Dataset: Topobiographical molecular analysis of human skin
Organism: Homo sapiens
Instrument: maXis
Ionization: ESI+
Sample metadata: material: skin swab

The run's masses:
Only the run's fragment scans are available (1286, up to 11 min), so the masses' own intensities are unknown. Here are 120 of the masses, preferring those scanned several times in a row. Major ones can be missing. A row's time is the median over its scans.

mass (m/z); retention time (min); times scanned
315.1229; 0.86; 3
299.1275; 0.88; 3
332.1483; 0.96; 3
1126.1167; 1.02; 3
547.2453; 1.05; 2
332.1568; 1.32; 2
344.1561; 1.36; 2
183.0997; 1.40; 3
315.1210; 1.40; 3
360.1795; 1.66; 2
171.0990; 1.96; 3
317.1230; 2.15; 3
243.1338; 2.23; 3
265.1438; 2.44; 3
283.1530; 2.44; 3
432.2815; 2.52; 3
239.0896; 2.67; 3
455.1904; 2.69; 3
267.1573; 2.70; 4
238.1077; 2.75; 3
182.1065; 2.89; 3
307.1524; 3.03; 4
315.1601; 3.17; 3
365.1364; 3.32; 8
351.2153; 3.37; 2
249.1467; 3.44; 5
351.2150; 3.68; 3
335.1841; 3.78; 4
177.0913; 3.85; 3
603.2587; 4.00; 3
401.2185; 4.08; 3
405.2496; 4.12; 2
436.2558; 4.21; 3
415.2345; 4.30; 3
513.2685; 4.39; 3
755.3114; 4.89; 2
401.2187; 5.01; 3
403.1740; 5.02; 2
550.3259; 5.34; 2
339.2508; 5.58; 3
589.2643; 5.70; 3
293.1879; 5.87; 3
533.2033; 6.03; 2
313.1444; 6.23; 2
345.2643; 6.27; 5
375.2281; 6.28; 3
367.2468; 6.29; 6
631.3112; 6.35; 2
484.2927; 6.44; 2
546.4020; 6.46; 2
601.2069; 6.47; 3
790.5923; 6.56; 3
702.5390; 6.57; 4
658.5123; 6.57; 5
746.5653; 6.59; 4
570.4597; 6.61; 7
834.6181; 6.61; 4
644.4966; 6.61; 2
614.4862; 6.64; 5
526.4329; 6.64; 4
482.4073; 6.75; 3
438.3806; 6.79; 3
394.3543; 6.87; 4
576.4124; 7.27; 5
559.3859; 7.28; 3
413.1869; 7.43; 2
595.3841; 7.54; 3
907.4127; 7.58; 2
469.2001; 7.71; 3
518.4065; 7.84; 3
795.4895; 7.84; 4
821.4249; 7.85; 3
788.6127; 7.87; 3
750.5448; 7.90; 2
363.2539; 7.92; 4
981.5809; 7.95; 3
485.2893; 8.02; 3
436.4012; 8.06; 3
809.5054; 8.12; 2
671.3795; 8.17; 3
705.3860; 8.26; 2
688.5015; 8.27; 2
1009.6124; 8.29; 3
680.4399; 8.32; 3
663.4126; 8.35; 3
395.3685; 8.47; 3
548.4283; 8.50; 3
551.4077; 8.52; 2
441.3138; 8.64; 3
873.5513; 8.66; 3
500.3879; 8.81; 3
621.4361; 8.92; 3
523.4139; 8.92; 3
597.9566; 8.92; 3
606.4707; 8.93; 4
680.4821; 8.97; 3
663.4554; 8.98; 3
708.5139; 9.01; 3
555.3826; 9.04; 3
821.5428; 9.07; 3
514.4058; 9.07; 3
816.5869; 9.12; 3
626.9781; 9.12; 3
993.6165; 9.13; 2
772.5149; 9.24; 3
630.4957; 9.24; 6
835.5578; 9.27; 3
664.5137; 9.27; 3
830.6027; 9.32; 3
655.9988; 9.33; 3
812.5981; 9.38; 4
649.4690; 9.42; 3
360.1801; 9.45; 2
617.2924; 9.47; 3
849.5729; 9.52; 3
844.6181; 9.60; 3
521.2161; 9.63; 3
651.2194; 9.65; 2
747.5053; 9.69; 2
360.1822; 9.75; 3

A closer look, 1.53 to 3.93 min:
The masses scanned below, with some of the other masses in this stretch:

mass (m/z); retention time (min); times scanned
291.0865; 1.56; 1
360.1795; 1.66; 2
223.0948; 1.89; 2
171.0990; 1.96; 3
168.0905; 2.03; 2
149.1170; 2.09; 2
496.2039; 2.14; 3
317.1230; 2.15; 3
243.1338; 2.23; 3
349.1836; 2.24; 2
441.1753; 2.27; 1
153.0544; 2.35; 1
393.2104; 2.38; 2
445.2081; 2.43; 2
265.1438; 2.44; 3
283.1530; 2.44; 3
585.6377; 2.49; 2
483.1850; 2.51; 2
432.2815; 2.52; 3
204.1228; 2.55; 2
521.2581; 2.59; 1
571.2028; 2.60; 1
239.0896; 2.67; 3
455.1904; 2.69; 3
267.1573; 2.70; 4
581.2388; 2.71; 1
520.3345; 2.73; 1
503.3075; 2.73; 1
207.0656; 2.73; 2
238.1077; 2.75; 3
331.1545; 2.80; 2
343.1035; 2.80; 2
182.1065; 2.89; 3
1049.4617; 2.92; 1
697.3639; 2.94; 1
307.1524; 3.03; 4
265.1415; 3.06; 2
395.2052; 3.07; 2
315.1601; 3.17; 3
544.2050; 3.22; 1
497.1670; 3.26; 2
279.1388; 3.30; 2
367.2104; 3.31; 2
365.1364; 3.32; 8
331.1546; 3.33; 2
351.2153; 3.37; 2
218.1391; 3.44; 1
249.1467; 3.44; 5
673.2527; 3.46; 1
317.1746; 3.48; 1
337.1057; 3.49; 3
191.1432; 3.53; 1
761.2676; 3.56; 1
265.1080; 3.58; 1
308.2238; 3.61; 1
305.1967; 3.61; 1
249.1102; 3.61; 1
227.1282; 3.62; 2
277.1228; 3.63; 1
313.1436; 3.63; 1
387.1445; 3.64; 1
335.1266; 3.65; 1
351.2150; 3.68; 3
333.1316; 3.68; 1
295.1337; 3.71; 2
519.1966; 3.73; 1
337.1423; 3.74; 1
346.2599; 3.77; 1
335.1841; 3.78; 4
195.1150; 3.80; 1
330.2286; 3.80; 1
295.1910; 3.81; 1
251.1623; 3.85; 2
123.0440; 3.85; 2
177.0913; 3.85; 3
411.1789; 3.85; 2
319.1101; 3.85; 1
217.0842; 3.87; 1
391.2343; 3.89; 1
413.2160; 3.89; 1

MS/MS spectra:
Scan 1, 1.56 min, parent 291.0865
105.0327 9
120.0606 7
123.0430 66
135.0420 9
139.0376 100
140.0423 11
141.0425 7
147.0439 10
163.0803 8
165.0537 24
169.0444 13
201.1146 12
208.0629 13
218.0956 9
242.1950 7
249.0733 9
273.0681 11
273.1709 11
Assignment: Composition C15H15O6+; not identified further. Confidence 1.00. Class: Flavonoids.
Possible structures for C15H14O6 [M+H]+ (probability): epicatechin, Oc1cc(O)c2c(c1)OC(c1ccc(O)c(O)c1)C(O)C2 (0.24); 3`,4,4`,5,7-Pentahydroxyflavan, Oc1cc(O)c2c(c1)OC(c1ccc(O)c(O)c1)CC2O (0.05); 2-(2,3-dihydroxyphenyl)-3,4-dihydro-2H-chromene-3,5,7-triol, Oc1cc(O)c2c(c1)OC(c1cccc(O)c1O)C(O)C2 (0.05); other (0.66)

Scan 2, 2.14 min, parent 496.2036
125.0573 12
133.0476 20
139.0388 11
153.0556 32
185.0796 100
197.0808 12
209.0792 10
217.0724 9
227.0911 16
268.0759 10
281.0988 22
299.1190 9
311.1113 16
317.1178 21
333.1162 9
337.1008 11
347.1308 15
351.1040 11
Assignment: Composition C20H34NO13+; not identified further. Confidence 0.94.

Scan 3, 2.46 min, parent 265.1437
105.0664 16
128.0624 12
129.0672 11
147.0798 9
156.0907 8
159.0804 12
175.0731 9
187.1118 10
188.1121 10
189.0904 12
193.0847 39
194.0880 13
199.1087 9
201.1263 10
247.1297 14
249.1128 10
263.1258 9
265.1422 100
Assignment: Composition C15H21O4+; not identified further. Confidence 0.93.

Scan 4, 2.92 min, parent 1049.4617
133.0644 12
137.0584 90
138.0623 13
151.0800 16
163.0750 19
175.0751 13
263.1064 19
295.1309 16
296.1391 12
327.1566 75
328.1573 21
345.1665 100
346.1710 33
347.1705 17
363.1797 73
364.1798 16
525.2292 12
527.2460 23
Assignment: Composition C52H73O22+; not identified further. Confidence 0.97.

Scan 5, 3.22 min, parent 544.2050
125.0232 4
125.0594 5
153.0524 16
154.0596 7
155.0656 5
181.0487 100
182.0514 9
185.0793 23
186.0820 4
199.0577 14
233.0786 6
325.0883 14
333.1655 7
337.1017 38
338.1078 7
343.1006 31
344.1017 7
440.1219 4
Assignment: Composition C24H34NO13+; not identified further. Confidence 0.97.

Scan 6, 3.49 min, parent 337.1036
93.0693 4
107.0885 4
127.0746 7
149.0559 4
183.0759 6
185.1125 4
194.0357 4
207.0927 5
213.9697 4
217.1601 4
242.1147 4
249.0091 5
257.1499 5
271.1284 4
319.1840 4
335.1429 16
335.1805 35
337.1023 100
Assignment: Composition C18H18NaO5+; not identified further. This ion alone may not settle the call.

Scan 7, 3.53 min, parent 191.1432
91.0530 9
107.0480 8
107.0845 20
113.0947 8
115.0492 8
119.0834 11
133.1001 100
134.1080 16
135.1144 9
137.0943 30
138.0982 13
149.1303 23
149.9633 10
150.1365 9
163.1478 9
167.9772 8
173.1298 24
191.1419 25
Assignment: Composition C13H19O+; not identified further. Confidence 0.93.

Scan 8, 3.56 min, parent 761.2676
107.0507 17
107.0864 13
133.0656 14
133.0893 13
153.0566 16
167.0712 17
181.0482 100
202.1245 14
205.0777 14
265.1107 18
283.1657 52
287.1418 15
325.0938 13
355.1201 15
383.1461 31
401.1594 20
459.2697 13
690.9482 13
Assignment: Likely formula C37H44O17 ([M+H]+, ion C37H45O17+). This scan alone may not settle the call. Confidence 0.86.
Possible structures for C37H44O17 [M+H]+ (probability): COc1cc(C(=O)OCC2OC(Oc3c(OC)cc(C4OCC5C(c6cc(OC)c(O)c(OC)c6)OCC45)cc3OC)C(O)C(O)C2O)cc(OC)c1O (in silico) (0.17); other (0.83)

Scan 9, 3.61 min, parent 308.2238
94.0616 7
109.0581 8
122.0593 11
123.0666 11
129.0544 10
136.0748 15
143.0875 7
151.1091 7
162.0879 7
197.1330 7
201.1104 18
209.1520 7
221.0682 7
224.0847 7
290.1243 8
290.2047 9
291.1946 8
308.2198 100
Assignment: Neutral losses: NH3 to 291.1946. Best ion formula, uncertain: C18H30NO3+. This scan alone may not settle the call.

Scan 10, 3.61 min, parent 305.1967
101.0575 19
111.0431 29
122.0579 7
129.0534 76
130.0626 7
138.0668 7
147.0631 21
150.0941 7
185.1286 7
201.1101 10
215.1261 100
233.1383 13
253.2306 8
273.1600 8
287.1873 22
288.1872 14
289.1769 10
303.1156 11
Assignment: Neutral losses: H2O to 287.1873. Best ion formula, uncertain: C15H29O6+. Confidence 0.59.
Possible structures for C15H28O6 [M+H]+ (probability): CCCC(C(=O)OC(C)C(C)O)C(=O)OC(C)C(C)(C)O (0.13); 6-(dibutoxymethoxy)-6-oxohexanoic acid, CCCCOC(OCCCC)OC(=O)CCCCC(=O)O (0.04); other (0.83)

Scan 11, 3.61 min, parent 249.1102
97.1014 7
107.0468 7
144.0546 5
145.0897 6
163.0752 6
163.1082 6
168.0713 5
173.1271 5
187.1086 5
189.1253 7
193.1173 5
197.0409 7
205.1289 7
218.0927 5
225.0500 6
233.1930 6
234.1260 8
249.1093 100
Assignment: Neutral losses: C3H2O3 to 163.1082. Composition C12H18NaO4+; not identified further. This ion alone may not settle the call.

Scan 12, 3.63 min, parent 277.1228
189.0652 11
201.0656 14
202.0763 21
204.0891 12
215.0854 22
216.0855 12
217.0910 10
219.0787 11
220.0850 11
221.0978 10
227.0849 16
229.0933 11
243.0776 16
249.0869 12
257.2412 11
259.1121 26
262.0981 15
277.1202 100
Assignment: Neutral losses: H2O to 259.1121. Best ion formula, uncertain: C19H17O2+.

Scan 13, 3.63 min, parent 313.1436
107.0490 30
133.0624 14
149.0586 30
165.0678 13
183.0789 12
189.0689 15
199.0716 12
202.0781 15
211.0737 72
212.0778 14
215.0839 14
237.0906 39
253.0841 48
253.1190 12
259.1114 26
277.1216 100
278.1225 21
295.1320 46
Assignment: Neutral losses: H2O to 295.1320, 2 H2O to 277.1216, 3 H2O to 259.1114, C2H4O2 to 253.1190. Likely formula C19H20O4 ([M+H]+, ion C19H21O4+). Confidence 0.84.
Possible structures for C19H20O4 [M+H]+ (probability): O=C1CCc2ccc(O)c(c2)-c2cc(ccc2O)CCC(O)C1 (0.26); other (0.74)

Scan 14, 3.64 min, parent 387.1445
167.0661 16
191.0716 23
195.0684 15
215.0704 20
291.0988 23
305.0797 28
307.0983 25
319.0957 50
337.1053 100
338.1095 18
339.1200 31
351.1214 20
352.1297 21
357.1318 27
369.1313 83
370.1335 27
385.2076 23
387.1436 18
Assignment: Neutral losses: H2O to 369.1313, CH2O to 357.1318, 2 H2O to 351.1214. Likely formula C21H22O7 ([M+H]+, ion C21H23O7+). Confidence 0.80.
Possible structures for C21H22O7 [M+H]+ (probability): COc1cc(C2Oc3c(OC)cc(C=CC=O)cc3C2CO)cc(OC)c1O (0.34); other (0.66)

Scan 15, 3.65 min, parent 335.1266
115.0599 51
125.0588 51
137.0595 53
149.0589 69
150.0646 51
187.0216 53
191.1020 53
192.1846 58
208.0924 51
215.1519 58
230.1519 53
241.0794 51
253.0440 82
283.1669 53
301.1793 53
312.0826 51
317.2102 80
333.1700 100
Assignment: Comes out with scan 13, and together they fit one molecule, C19H20O4, as [M+H]+ there and [M+Na]+ here. The ion is then C19H20NaO4+.

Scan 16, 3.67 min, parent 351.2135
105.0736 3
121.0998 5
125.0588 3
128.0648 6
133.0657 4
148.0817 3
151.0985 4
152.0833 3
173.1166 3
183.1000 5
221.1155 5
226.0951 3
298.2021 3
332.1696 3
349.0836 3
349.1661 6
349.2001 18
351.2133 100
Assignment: Best ion formula, uncertain: C18H32NaO5+. This ion alone may not settle the call.

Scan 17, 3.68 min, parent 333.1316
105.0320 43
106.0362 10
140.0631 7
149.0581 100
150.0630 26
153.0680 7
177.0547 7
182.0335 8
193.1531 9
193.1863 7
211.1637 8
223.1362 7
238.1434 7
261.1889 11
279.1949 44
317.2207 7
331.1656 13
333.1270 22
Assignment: Best ion formula, uncertain: C18H21O6+. This ion alone may not settle the call. Confidence 0.63.

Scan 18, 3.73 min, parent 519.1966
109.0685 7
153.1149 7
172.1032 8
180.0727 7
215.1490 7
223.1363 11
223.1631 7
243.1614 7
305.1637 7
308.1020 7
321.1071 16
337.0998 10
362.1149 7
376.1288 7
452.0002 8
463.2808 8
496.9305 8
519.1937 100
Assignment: Best ion formula, uncertain: C23H32N2NaO10+. This ion alone may not settle the call. Confidence 0.55.

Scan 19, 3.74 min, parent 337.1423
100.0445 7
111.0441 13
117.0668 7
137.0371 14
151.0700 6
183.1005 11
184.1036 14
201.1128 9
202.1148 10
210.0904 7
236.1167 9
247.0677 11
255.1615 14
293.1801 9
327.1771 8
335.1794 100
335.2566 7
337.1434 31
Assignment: Best ion formula, uncertain: C19H22NaO4+. This ion alone may not settle the call.

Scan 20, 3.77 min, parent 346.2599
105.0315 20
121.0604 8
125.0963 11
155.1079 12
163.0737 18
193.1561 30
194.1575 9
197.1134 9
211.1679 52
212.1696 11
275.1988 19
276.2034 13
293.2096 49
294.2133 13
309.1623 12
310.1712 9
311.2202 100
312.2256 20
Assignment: Neutral losses: H2O + NH3 to 311.2202. Best ion formula, uncertain: C18H36NO5+. Confidence 0.57.

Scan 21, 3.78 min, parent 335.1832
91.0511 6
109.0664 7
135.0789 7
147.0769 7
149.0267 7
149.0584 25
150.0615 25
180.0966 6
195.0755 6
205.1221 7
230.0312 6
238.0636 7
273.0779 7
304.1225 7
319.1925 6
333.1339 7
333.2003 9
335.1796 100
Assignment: Best ion formula, uncertain: C17H28NaO5+. This ion alone may not settle the call.

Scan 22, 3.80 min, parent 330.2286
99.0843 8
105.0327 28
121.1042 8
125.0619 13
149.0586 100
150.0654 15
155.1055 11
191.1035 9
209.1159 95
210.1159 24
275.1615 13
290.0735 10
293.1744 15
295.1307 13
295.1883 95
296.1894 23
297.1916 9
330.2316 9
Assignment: Neutral losses: H2O + NH3 to 295.1883. Best ion formula, uncertain: C17H32NO5+. This scan alone may not settle the call. Confidence 0.78.

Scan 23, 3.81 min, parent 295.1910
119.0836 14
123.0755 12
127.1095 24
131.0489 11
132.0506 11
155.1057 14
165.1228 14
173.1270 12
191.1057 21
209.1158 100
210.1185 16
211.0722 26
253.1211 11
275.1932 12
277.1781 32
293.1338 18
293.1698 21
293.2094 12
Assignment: Neutral losses: H2O to 277.1781. Best ion formula, uncertain: C17H27O4+. Confidence 0.57.

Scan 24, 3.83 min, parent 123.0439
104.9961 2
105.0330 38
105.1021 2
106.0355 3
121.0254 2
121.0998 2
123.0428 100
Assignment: Neutral losses: H2O to 105.0330. Likely formula C7H6O2 ([M+H]+, ion C7H7O2+). This scan alone may not settle the call. Confidence 0.81.

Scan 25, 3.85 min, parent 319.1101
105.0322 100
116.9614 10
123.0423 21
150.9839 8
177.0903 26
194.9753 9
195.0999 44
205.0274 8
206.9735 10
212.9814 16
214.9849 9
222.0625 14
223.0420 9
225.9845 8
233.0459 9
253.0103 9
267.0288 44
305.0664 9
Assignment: Probably not a sample metabolite as such: calcium adduct ion, CaC12H24N2O3Cl+. Confidence 0.54.

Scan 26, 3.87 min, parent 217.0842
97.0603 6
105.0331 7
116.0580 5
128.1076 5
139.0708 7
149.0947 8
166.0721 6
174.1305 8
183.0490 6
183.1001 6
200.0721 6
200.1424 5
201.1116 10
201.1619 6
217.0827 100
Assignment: Composition C11H14NaO3+; not identified further. This ion alone may not settle the call.

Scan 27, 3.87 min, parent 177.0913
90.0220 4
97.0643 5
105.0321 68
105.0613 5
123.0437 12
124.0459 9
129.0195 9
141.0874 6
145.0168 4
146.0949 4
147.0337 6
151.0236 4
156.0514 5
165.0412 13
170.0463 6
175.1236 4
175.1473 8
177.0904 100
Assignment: Best ion formula, uncertain: C11H13O2+. This scan alone may not settle the call. Confidence 0.61.

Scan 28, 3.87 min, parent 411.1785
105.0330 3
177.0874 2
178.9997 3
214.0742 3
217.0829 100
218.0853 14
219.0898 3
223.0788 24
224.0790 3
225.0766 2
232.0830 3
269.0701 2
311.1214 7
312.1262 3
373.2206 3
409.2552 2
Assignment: Best ion formula, uncertain: C22H28NaO6+. Confidence 0.69.

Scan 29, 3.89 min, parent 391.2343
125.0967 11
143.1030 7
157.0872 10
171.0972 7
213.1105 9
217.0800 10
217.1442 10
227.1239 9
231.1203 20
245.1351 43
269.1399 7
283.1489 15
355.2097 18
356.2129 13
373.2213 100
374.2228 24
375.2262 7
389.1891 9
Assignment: Neutral losses: H2O to 373.2213, 2 H2O to 355.2097. Best ion formula, uncertain: C19H35O8+.

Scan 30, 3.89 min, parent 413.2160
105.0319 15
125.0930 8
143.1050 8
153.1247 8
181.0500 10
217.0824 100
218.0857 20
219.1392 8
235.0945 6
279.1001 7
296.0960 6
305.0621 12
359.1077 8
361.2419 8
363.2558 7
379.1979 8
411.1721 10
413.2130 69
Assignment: Best ion formula, uncertain: C19H34NaO8+.

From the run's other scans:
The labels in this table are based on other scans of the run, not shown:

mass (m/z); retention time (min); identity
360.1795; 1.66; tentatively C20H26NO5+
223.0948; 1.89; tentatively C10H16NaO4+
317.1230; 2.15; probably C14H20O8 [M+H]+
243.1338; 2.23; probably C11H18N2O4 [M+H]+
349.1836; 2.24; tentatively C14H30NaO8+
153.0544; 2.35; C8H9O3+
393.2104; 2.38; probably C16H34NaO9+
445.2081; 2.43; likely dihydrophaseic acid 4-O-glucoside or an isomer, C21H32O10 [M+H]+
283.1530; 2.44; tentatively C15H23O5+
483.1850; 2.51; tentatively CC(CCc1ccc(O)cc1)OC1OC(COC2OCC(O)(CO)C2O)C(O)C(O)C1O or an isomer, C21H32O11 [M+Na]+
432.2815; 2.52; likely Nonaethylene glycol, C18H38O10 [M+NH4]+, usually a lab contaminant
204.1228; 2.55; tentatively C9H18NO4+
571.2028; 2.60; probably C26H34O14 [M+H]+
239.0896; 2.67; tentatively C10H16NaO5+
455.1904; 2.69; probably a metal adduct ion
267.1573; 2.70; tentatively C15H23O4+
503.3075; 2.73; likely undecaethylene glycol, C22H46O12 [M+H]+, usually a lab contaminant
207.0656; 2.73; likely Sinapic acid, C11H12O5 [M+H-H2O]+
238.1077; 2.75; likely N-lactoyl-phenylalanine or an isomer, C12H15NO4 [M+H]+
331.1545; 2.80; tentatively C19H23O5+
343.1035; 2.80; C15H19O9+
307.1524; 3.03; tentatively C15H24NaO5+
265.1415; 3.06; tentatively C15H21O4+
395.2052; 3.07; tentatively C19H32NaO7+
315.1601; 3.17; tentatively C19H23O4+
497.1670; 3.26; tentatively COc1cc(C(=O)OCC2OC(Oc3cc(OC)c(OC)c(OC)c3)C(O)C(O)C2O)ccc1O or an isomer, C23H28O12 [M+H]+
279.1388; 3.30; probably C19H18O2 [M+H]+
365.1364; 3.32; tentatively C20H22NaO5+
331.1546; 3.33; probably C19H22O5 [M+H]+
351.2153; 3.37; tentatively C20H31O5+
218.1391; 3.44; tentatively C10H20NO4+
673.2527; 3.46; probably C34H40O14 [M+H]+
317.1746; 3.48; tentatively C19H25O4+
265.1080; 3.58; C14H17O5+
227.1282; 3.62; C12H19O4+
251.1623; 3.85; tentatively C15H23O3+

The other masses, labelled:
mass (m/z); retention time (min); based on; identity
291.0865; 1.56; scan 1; C15H15O6+
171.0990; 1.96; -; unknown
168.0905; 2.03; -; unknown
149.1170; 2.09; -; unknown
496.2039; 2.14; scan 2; C20H34NO13+
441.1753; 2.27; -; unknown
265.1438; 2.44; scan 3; C15H21O4+
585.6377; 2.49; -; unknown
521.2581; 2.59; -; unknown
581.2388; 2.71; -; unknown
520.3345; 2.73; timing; probably [M+NH4]+ of the molecule that gives 503.3075 (likely undecaethylene glycol), usually a lab contaminant
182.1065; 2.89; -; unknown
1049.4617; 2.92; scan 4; C52H73O22+
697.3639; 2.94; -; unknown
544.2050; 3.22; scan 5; C24H34NO13+
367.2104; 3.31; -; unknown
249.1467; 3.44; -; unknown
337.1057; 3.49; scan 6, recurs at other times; probably C18H18NaO5+ (perhaps background, or a peak's tail)
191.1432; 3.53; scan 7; C13H19O+
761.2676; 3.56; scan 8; probably C37H44O17 [M+H]+
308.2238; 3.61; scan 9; tentatively C18H30NO3+
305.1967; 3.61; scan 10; tentatively C15H29O6+
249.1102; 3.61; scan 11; probably C12H18NaO4+
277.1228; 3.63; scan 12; tentatively C19H17O2+
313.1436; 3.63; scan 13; probably C19H20O4 [M+H]+
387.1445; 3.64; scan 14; probably C21H22O7 [M+H]+
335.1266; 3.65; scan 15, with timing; probably [M+Na]+ of the molecule that gives 313.1436 (C19H20O4)
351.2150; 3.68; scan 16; tentatively C18H32NaO5+
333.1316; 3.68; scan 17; tentatively C18H21O6+
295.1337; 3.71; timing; probably [M+H-H2O]+ of the molecule that gives 313.1436 (C19H20O4)
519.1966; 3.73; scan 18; tentatively C23H32N2NaO10+
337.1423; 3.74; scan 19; tentatively C19H22NaO4+
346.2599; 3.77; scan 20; tentatively C18H36NO5+
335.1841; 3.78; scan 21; tentatively C17H28NaO5+
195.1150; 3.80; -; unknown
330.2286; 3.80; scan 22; tentatively C17H32NO5+
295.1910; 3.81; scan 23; tentatively C17H27O4+
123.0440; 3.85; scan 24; probably C7H6O2 [M+H]+
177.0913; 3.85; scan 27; tentatively C11H13O2+
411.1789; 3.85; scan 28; tentatively C22H28NaO6+
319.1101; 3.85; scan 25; probably a calcium adduct ion
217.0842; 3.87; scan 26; probably C11H14NaO3+
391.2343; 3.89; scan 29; tentatively C19H35O8+
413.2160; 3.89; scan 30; tentatively C19H34NaO8+

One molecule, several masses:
- At 2.73 min, 2 masses probably come from one molecule, likely undecaethylene glycol (C22H46O12), usually a lab contaminant: 503.3075 [M+H]+ and 520.3345 [M+NH4]+.
- At 3.63 min, 3 masses probably come from one molecule, C19H20O4: 313.1436 [M+H]+, 335.1266 [M+Na]+ and 295.1337 [M+H-H2O]+.